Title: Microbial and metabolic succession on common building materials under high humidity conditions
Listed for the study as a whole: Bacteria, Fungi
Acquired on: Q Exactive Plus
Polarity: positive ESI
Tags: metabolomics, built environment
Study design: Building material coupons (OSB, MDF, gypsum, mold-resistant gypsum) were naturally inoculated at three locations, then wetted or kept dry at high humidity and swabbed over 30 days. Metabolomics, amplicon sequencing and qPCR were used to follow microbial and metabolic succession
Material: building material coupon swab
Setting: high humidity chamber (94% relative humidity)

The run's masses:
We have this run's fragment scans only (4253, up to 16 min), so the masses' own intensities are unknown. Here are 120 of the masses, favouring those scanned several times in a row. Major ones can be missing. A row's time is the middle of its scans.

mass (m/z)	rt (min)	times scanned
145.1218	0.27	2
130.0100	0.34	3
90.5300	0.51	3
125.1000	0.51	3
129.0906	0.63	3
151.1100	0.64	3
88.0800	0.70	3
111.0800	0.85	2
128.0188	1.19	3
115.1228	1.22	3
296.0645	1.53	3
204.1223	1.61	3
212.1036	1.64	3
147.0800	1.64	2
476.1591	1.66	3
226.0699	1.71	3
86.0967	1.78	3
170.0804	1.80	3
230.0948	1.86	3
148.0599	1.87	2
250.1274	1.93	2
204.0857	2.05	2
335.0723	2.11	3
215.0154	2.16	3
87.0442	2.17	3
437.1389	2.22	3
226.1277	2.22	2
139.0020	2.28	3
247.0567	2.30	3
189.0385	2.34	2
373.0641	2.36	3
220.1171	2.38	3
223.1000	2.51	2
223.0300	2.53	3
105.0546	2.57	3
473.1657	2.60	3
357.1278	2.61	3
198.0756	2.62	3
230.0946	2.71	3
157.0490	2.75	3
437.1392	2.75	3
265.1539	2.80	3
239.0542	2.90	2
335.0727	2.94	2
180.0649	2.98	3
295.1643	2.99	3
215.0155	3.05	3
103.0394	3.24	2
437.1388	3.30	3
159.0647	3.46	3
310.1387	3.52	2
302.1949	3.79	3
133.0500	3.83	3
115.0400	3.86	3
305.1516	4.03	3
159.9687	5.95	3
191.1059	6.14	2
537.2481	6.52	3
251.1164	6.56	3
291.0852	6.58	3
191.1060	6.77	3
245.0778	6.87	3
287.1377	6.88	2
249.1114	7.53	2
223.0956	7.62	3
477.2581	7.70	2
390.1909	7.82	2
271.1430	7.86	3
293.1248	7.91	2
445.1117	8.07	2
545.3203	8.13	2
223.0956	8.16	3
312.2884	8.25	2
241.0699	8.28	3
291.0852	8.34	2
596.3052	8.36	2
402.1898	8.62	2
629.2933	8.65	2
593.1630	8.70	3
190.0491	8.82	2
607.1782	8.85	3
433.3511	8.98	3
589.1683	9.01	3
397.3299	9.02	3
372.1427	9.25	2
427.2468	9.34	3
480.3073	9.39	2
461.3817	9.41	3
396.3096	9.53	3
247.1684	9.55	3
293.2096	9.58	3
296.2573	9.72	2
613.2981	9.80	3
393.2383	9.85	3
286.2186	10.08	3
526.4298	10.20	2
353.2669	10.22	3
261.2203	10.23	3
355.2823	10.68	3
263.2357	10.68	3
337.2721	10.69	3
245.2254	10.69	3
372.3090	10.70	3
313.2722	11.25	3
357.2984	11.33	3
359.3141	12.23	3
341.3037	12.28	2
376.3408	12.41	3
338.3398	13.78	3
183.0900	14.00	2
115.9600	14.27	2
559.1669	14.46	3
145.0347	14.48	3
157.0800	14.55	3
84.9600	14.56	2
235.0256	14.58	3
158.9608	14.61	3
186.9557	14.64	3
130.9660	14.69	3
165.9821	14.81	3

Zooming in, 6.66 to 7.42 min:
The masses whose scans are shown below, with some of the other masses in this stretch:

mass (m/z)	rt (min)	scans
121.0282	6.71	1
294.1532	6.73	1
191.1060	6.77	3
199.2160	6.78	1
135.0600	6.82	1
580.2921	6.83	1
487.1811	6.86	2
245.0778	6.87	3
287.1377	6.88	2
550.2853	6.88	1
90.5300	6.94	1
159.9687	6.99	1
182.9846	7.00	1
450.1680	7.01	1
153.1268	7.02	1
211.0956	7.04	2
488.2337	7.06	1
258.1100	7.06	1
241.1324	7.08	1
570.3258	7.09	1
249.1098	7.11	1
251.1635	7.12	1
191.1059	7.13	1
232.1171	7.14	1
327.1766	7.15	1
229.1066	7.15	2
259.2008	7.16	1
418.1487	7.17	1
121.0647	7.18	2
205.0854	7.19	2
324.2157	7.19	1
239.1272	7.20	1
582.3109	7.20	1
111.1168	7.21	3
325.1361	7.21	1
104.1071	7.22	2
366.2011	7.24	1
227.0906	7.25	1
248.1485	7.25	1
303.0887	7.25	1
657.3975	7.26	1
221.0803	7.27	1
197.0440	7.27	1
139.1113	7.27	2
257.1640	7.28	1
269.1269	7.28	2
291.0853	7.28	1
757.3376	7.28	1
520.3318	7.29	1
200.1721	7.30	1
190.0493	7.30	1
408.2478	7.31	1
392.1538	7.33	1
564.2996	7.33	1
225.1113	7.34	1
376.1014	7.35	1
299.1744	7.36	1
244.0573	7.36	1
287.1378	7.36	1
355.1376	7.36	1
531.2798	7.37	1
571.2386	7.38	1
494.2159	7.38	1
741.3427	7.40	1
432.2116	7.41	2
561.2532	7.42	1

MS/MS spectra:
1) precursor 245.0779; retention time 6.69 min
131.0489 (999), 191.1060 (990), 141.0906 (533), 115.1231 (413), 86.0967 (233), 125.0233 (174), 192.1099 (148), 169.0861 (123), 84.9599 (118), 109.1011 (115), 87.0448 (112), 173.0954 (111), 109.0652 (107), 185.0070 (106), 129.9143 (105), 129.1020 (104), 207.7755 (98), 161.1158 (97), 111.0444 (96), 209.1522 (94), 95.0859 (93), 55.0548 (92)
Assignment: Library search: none. No formula scored well. Small ions: 169.0861 C9H13O3+, 141.0906 C8H13O2+, 129.1020 C6H13N2O+, 125.0233 C6H5O3+, 111.0444 C6H7O2+, 109.1011 C8H13+, 109.0652 C7H9O+, 95.0859 C7H11+, 86.0967 C5H12N+, 55.0548 C4H7+.

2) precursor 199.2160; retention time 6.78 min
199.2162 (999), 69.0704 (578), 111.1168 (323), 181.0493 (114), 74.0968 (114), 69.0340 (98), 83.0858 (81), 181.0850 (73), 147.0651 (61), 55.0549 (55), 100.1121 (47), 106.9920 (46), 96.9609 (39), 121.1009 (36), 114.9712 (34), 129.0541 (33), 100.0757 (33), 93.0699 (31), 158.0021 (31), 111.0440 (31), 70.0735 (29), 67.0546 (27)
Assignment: Tentative composition C12H27N2+. The call may need more than this one scan.
Fragment ions:
55.0549: C4H7+
67.0546: C5H7+
69.0704: C5H9+
74.0968: C4H12N+
83.0858: C6H11+
93.0699: C7H9+
100.1121: C6H14N+ (loss of C6H13N)
111.1168: C8H15+ (loss of C4H12N2)
199.2162: C12H27N2+ precursor

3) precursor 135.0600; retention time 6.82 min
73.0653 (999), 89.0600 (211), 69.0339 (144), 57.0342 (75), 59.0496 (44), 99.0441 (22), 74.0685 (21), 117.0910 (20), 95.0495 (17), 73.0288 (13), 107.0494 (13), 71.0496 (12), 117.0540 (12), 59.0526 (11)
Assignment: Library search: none. No formula scored well. Small ions: 73.0653 C4H9O+.

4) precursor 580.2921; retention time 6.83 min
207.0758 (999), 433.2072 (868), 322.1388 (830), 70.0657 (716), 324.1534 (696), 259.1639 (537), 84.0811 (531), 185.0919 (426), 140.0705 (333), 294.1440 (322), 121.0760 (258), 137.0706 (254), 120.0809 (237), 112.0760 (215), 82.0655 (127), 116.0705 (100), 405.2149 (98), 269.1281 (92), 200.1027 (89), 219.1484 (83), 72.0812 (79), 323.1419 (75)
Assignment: Ion C27H42N5O9+, likely [M+H]+ of C27H41N5O9; structure open.
Fragment ions:
70.0657: C4H8N+
72.0812: C4H10N+
82.0655: C5H8N+
84.0811: C5H10N+
112.0760: C6H10NO+
116.0705: C5H10NO2+
120.0809: C8H10N+
121.0760: C7H9N2+
137.0706: C7H9N2O+
140.0705: C7H10NO2+
185.0919: C8H13N2O3+
200.1027: C8H14N3O3+
207.0758: C10H11N2O3+
219.1484: C13H19N2O+
269.1281: C16H17N2O2+
294.1440: C14H20N3O4+
322.1388: C15H20N3O5+
433.2072: C21H29N4O6+

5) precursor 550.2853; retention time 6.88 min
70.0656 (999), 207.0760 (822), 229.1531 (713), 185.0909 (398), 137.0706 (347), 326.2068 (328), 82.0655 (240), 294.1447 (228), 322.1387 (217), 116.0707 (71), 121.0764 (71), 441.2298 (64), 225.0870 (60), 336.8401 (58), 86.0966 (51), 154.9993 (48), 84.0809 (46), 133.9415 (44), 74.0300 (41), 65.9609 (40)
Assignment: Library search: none. Formula candidates: C26H40N5O8+, score 0.08. Small ions: 137.0706 C7H9N2O+, 121.0764 C7H9N2+, 116.0707 C5H10NO2+, 86.0966 C5H12N+, 82.0655 C5H8N+, 70.0656 C4H8N+.

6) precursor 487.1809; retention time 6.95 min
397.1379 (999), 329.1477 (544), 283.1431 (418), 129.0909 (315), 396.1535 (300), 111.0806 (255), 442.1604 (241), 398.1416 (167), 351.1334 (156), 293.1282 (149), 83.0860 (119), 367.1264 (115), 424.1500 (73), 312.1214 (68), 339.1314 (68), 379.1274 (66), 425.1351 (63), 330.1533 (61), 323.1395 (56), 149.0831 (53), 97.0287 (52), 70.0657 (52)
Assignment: Tentative composition C23H27N4O8+.
Fragment ions:
70.0657: C4H8N+
83.0860: C6H11+
97.0287: C5H5O2+
111.0806: C7H11O+
129.0909: C7H13O2+
283.1431: C17H19N2O2+
293.1282: C18H17N2O2+
323.1395: C19H19N2O3+
329.1477: C15H23NO7+•
351.1334: C20H19N2O4+
367.1264: C17H21NO8+•
379.1274: C21H19N2O5+
396.1535: C21H22N3O5+ (loss of C2H5NO3)
397.1379: C21H21N2O6+ (loss of C2H6N2O2)
424.1500: C22H22N3O6+ (loss of CH5NO2)
425.1351: C22H21N2O7+ (loss of CH6N2O)
442.1604: C22H24N3O7+ (loss of CH3NO)
Candidates for C23H26N4O8 [M+H]+, with the chance of each:
COc1ccc2cc1Oc1cccc(c1)CC(C(=O)O)NC(=O)C(C(O)C(N)=O)NC(=O)C(N)C2 (0.31)
COc1ccc2cc1Oc1ccc(cc1)CC(C(=O)O)NC(=O)C(C(O)C(N)=O)NC(=O)C(N)C2 (0.18)
something else (0.51)

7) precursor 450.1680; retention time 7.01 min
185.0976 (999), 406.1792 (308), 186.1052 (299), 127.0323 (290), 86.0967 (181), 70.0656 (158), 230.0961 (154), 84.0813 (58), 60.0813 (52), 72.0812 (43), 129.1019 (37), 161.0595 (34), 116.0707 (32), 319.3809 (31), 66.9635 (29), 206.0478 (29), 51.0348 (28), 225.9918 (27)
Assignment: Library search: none. Formula candidates: C21H28N3O6S+, score 0.72. If right, neutral C21H27N3O6S, [M+H]+. Under C21H28N3O6S+: fragments: 406.1792 C20H28N3O4S+, 186.1052 C8H16N3S+, 127.0323 C5H7N2S+, 86.0967 C5H12N+, 84.0813 C5H10N+, 72.0812 C4H10N+, 70.0656 C4H8N+, 60.0813 C3H10N+. Precursor loses CO2 to 406.1792.

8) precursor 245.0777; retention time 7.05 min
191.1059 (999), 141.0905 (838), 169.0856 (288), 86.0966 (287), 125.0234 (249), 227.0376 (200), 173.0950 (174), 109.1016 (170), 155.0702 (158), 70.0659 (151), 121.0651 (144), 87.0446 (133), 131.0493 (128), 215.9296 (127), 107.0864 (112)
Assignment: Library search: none. No formula scored well. Small ions: 155.0702 C8H11O3+, 125.0234 C6H5O3+, 121.0651 C8H9O+, 109.1016 C8H13+, 87.0446 C4H7O2+, 86.0966 C5H12N+.

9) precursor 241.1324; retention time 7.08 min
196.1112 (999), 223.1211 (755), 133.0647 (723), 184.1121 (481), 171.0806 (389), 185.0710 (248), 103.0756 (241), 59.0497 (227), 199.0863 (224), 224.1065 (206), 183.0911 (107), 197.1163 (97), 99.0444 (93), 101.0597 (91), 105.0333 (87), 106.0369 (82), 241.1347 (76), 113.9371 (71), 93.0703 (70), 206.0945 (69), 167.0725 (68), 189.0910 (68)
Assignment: Ion C15H17N2O+, likely [M+H]+ of C15H16N2O; structure open.
Fragment ions:
59.0497: C3H7O+
93.0703: C7H9+
105.0333: C7H5O+
133.0647: C9H9O+
171.0806: C12H11O+ (loss of C3H6N2)
183.0911: C12H11N2+ (loss of C3H6O)
184.1121: C13H14N+ (loss of C2H3NO)
185.0710: C11H9N2O+ (loss of C4H8)
196.1112: C14H14N+ (loss of CH3NO)
199.0863: C12H11N2O+ (loss of C3H6)
224.1065: C15H14NO+ (loss of NH3)
241.1347: C15H17N2O+ precursor

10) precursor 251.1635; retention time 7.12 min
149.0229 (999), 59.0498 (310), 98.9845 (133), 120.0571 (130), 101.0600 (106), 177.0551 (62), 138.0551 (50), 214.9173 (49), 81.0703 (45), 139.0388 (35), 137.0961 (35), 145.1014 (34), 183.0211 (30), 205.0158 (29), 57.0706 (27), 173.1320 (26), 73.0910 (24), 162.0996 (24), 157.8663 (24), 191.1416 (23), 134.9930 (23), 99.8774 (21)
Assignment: Ion C15H23O3+, likely [M+H]+ of C15H22O3; structure open. Much of the strong signal is not assigned to this ion.

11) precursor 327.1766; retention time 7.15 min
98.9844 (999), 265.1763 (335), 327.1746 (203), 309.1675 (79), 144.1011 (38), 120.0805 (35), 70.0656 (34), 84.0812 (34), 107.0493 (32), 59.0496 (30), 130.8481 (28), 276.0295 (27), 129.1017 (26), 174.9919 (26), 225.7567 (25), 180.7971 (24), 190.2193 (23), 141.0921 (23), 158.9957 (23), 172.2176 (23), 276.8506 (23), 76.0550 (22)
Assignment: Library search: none. Formula candidates: C15H28NaO6+, score 0.08.

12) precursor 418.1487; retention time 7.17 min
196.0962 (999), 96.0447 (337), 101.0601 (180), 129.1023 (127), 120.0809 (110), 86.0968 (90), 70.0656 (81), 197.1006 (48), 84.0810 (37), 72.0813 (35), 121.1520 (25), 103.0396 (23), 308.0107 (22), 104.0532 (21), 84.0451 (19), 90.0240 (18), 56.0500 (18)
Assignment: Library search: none. No formula scored well. Small ions: 129.1023 C6H13N2O+, 120.0809 C8H10N+, 101.0601 C5H9O2+, 96.0447 C5H6NO+, 86.0968 C5H12N+, 70.0656 C4H8N+.

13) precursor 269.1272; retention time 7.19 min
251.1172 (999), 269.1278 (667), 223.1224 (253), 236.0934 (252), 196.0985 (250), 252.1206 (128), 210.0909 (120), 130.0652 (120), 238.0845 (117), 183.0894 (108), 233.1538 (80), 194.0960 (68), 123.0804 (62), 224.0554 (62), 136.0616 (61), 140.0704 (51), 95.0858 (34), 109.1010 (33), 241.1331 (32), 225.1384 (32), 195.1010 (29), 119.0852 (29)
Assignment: Ion C16H17N2O2+, likely [M+H]+ of C16H16N2O2; structure open.
Fragment ions:
123.0804: C8H11O+
130.0652: C9H8N+
140.0704: C7H10NO2+
194.0960: C14H12N+ (loss of C2H5NO2)
196.0985: C13H12N2+•
210.0909: C14H12NO+ (loss of C2H5NO)
223.1224: C15H15N2+ (loss of CH2O2)
236.0934: C15H12N2O+•
251.1172: C16H15N2O+ (loss of H2O)
269.1278: C16H17N2O2+ precursor
Candidates for C16H16N2O2 [M+H]+, with the chance of each:
Rugulovasine B, CNC1Cc2c[nH]c3cccc(c23)C12C=C(C)C(=O)O2 (0.48)
CC1=CC2(O)c3cccc4[nH]cc(c34)CC2N(C)C1=O (0.17)
something else (0.35)

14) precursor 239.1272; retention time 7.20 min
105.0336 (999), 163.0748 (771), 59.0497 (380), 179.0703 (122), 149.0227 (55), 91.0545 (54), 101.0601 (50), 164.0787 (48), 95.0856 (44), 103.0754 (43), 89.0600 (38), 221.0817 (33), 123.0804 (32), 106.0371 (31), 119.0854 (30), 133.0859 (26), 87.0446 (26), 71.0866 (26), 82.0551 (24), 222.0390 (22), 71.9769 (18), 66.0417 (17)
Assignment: Ion C13H19O4+, likely [M+H]+ of C13H18O4; structure open.
Fragment ions:
59.0497: C3H7O+
91.0545: C7H7+
95.0856: C7H11+
101.0601: C5H9O2+
103.0754: C5H11O2+
105.0336: C7H5O+
163.0748: C10H11O2+ (loss of C3H8O2)
179.0703: C10H11O3+ (loss of C3H8O)
Candidates for C13H18O4 [M+H]+, with the chance of each:
2-[2-(2-methoxyethoxy)ethoxy]-1-phenylethanone, COCCOCCOCC(=O)c1ccccc1 (0.14)
1-(2-hydroxypropoxy)propan-2-yl benzoate, CC(O)COCC(C)OC(=O)c1ccccc1 (0.09)
something else (0.77)

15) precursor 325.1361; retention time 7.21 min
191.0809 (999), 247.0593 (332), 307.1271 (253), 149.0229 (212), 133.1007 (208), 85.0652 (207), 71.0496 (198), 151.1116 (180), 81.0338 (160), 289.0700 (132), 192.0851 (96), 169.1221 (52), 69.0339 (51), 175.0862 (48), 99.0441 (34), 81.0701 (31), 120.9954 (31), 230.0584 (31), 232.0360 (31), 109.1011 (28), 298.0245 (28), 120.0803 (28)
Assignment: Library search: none. No formula scored well. Precursor loses H2O to 307.1271. Small ions: 169.1221 C10H17O2+, 133.1007 C10H13+, 85.0652 C5H9O+, 81.0338 C5H5O+, 71.0496 C4H7O+, 69.0339 C4H5O+.

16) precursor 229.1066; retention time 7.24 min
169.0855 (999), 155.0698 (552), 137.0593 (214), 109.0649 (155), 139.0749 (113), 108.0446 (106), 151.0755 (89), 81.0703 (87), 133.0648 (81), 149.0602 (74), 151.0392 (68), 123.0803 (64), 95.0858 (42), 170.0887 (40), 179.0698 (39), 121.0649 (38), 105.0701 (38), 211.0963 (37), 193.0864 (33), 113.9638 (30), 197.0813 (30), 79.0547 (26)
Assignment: Ion C11H17O5+, likely [M+H]+ of C11H16O5; structure open.
Fragment ions:
81.0703: C6H9+
95.0858: C7H11+
109.0649: C7H9O+
123.0803: C8H11O+
133.0648: C9H9O+
137.0593: C8H9O2+ (loss of C3H8O3)
139.0749: C8H11O2+ (loss of C3H6O3)
149.0602: C9H9O2+
151.0392: C8H7O3+
151.0755: C9H11O2+ (loss of C2H6O3)
155.0698: C8H11O3+ (loss of C3H6O2)
169.0855: C9H13O3+ (loss of C2H4O2)

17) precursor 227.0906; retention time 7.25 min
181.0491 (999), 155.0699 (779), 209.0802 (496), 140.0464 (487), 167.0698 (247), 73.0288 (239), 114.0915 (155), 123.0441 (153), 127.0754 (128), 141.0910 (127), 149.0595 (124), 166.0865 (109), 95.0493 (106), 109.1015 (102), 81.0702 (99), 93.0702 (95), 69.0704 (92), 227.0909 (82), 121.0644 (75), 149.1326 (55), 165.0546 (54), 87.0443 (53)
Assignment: Ion C11H15O5+, likely [M+H]+ of C11H14O5; structure open. Class: Organooxygen compounds.
Fragment ions:
69.0704: C5H9+
73.0288: C3H5O2+
81.0702: C6H9+
87.0443: C4H7O2+
93.0702: C7H9+
95.0493: C6H7O+
109.1015: C8H13+
121.0644: C8H9O+
123.0441: C7H7O2+
127.0754: C7H11O2+
140.0464: C7H8O3+•
141.0910: C8H13O2+ (loss of C3H2O3)
149.0595: C9H9O2+ (loss of C2H6O3)
155.0699: C8H11O3+ (loss of C3H4O2)
165.0546: C9H9O3+ (loss of C2H6O2)
167.0698: C9H11O3+ (loss of C2H4O2)
181.0491: C9H9O4+ (loss of C2H6O)
209.0802: C11H13O4+ (loss of H2O)
227.0909: C11H15O5+ precursor
Candidates for C11H14O5 [M+H]+, with the chance of each:
COc1cc(C(=O)CCO)cc(OC)c1O (0.19)
something else (0.81)

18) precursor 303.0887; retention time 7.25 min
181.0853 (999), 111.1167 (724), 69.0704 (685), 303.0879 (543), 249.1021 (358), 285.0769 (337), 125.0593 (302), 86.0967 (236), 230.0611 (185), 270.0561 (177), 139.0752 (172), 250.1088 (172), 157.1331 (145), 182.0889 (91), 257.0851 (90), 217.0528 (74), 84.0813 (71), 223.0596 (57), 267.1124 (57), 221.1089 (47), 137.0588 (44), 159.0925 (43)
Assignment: The ion is C16H16ClN2O2+. This scan alone may not settle the call.

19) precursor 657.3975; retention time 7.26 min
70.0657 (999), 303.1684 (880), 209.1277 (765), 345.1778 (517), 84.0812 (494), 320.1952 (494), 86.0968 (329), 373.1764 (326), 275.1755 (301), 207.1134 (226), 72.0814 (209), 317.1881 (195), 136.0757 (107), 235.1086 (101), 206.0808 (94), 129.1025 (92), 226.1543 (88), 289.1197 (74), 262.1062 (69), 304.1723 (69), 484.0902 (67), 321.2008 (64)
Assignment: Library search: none. No formula scored well. Small ions: 136.0757 C8H10NO+, 129.1025 C6H13N2O+, 86.0968 C5H12N+, 84.0812 C5H10N+, 72.0814 C4H10N+, 70.0657 C4H8N+.

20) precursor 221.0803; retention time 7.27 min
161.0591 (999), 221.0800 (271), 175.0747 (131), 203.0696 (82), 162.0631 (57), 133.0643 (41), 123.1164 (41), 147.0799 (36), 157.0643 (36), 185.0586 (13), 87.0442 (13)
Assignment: Ion C12H13O4+, likely [M+H]+ of C12H12O4; structure open.
Fragment ions:
133.0643: C9H9O+ (loss of C3H4O3)
161.0591: C10H9O2+ (loss of C2H4O2)
175.0747: C11H11O2+ (loss of CH2O2)
203.0696: C12H11O3+ (loss of H2O)
221.0800: C12H13O4+ precursor
Candidates for C12H12O4 [M+H]+, with the chance of each:
2-(6-methoxy-3-oxo-1,2-dihydroinden-1-yl)acetic acid, COc1ccc2c(c1)C(CC(=O)O)CC2=O (0.07)
3-acetyl-6-methoxy-3,4-dihydroisochromen-1-one, COc1ccc2c(c1)CC(C(C)=O)OC2=O (0.04)
something else (0.89)

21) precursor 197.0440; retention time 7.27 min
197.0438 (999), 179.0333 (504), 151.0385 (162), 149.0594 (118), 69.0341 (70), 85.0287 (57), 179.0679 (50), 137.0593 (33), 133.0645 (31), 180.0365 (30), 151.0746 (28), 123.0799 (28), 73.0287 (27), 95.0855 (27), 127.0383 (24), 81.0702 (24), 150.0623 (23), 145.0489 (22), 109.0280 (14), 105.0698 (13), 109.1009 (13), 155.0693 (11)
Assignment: Ion C9H9O5+, likely [M+H]+ of C9H8O5; structure open.
Fragment ions:
69.0341: C4H5O+
73.0287: C3H5O2+
81.0702: C6H9+
85.0287: C4H5O2+
127.0383: C6H7O3+ (loss of C3H2O2)
151.0385: C8H7O3+ (loss of CH2O2)
179.0333: C9H7O4+ (loss of H2O)
197.0438: C9H9O5+ precursor

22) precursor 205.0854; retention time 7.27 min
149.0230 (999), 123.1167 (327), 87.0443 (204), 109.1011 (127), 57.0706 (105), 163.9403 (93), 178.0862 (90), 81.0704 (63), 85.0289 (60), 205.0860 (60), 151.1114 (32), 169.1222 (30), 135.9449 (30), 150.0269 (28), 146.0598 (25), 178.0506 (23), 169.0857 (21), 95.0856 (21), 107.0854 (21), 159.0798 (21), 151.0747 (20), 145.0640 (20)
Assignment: The ion is C12H13O3+.
Fragment ions:
57.0706: C4H9+
81.0704: C6H9+
85.0289: C4H5O2+
87.0443: C4H7O2+
149.0230: C8H5O3+ (loss of C4H8)
205.0860: C12H13O3+ precursor

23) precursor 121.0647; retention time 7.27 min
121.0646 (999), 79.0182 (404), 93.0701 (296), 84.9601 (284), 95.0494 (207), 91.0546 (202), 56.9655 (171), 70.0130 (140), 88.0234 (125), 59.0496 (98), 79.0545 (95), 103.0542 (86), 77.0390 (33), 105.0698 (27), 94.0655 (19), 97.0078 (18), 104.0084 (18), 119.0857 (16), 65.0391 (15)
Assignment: The ion is C8H9O+.
Fragment ions:
77.0390: C6H5+ (loss of C2H4O)
79.0182: C5H3O+ (loss of C3H6)
79.0545: C6H7+ (loss of C2H2O)
91.0546: C7H7+ (loss of CH2O)
93.0701: C7H9+ (loss of CO)
95.0494: C6H7O+ (loss of C2H2)
103.0542: C8H7+ (loss of H2O)
121.0646: C8H9O+ precursor

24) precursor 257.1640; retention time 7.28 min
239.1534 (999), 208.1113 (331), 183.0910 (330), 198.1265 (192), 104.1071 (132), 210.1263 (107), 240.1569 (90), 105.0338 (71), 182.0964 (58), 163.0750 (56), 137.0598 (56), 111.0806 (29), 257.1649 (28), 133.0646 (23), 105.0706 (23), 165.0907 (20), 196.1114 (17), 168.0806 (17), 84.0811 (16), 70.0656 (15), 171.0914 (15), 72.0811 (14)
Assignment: Ion C16H21N2O+, likely [M+H]+ of C16H20N2O; structure open.
Fragment ions:
104.1071: C5H14NO+
105.0338: C7H5O+
182.0964: C13H12N+ (loss of C3H9NO)
183.0910: C12H11N2+ (loss of C4H10O)
208.1113: C15H14N+
239.1534: C16H19N2+ (loss of H2O)
257.1649: C16H21N2O+ precursor

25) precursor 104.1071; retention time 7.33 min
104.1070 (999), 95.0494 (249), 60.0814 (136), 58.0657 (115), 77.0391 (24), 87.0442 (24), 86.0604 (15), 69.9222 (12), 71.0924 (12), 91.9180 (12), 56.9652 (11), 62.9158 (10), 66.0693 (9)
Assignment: Tentative composition C5H14NO+.
Fragment ions:
58.0657: C3H8N+ (loss of C2H6O)
60.0814: C3H10N+ (loss of C2H4O)
104.1070: C5H14NO+ precursor

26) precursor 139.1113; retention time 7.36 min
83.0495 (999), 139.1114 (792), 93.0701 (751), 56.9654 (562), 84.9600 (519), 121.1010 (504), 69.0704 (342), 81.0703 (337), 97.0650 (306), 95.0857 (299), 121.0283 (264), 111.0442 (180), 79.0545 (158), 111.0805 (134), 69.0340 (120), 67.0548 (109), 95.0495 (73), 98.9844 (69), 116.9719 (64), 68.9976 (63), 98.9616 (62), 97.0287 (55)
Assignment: The ion is C9H15O+.
Fragment ions:
67.0548: C5H7+ (loss of C4H8O)
69.0340: C4H5O+ (loss of C5H10)
69.0704: C5H9+ (loss of C4H6O)
79.0545: C6H7+ (loss of C3H8O)
81.0703: C6H9+ (loss of C3H6O)
83.0495: C5H7O+ (loss of C4H8)
93.0701: C7H9+ (loss of C2H6O)
95.0495: C6H7O+ (loss of C3H8)
95.0857: C7H11+ (loss of C2H4O)
97.0650: C6H9O+ (loss of C3H6)
111.0805: C7H11O+ (loss of C2H4)
121.1010: C9H13+ (loss of H2O)
139.1114: C9H15O+ precursor
Candidates for C9H14O [M+H]+, with the chance of each:
Trans,cis-2,6-Nonadienal, CCC=CCCC=CC=O (0.14)
7-methyloct-6-en-1-yn-3-ol, C#CC(O)CCC=C(C)C (0.05)
CC(C)C1C=CC(=O)CC1 (0.05)
something else (0.76)

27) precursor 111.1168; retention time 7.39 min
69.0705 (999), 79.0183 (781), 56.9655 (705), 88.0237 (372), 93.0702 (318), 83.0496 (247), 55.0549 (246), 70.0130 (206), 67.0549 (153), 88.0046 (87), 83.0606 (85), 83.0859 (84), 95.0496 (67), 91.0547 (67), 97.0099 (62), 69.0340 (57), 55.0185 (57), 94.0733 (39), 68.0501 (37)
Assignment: The ion is C8H15+. This scan alone may not settle the call.

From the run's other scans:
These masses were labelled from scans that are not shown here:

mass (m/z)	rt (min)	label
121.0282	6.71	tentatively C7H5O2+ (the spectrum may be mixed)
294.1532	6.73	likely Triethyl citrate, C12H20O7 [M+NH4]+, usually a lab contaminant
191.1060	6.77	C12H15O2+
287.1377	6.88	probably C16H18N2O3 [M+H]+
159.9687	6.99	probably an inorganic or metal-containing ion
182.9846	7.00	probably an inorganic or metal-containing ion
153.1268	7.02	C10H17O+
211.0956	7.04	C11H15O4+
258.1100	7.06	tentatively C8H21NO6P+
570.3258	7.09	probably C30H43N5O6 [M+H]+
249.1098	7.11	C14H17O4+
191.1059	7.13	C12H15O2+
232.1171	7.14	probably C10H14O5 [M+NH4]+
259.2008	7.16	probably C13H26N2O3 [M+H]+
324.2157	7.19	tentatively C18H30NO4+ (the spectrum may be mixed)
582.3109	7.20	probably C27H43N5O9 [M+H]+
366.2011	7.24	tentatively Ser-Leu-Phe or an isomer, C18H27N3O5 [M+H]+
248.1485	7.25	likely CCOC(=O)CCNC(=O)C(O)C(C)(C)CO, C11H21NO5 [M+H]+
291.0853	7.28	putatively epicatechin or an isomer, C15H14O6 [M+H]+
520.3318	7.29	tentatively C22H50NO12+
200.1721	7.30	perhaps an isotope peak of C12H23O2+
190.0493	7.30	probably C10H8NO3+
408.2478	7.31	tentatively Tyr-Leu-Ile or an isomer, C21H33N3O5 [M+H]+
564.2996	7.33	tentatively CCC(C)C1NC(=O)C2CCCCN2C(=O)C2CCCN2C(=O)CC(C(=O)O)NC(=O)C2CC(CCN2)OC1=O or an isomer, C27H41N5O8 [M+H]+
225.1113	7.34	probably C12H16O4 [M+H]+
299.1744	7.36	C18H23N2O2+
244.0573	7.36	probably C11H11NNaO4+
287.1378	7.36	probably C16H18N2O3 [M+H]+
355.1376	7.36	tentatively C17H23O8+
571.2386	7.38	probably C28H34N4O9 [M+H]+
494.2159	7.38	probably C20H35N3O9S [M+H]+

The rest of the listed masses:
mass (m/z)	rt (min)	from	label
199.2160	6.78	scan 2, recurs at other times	tentatively C12H27N2+ (perhaps background, or a peak's tail)
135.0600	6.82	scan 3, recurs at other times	unknown (perhaps background, or a peak's tail)
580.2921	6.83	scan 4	probably C27H41N5O9 [M+H]+
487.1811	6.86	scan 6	tentatively C23H27N4O8+
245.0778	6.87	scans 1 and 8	unknown
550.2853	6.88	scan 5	unknown
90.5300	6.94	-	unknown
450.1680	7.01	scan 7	unknown
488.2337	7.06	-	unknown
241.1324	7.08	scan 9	probably C15H16N2O [M+H]+
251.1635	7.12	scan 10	probably C15H22O3 [M+H]+ (the spectrum may be mixed)
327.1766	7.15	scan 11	unknown
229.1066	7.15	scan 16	probably C11H16O5 [M+H]+
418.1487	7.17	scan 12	unknown
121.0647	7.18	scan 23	C8H9O+
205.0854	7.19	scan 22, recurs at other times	C12H13O3+ (perhaps background, or a peak's tail)
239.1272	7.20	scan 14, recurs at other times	probably C13H18O4 [M+H]+ (perhaps background, or a peak's tail)
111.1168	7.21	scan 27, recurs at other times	probably C8H15+ (perhaps background, or a peak's tail)
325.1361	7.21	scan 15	unknown
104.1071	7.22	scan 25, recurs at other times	tentatively C5H14NO+ (perhaps background, or a peak's tail)
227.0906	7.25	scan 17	probably C11H14O5 [M+H]+
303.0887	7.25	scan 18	probably C16H16ClN2O2+
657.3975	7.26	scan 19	unknown
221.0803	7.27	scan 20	probably C12H12O4 [M+H]+
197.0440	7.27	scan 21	probably C9H8O5 [M+H]+
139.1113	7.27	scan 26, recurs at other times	C9H15O+ (perhaps background, or a peak's tail)
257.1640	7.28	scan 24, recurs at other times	probably C16H20N2O [M+H]+ (perhaps background, or a peak's tail)
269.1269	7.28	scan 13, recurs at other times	probably C16H16N2O2 [M+H]+ (perhaps background, or a peak's tail)
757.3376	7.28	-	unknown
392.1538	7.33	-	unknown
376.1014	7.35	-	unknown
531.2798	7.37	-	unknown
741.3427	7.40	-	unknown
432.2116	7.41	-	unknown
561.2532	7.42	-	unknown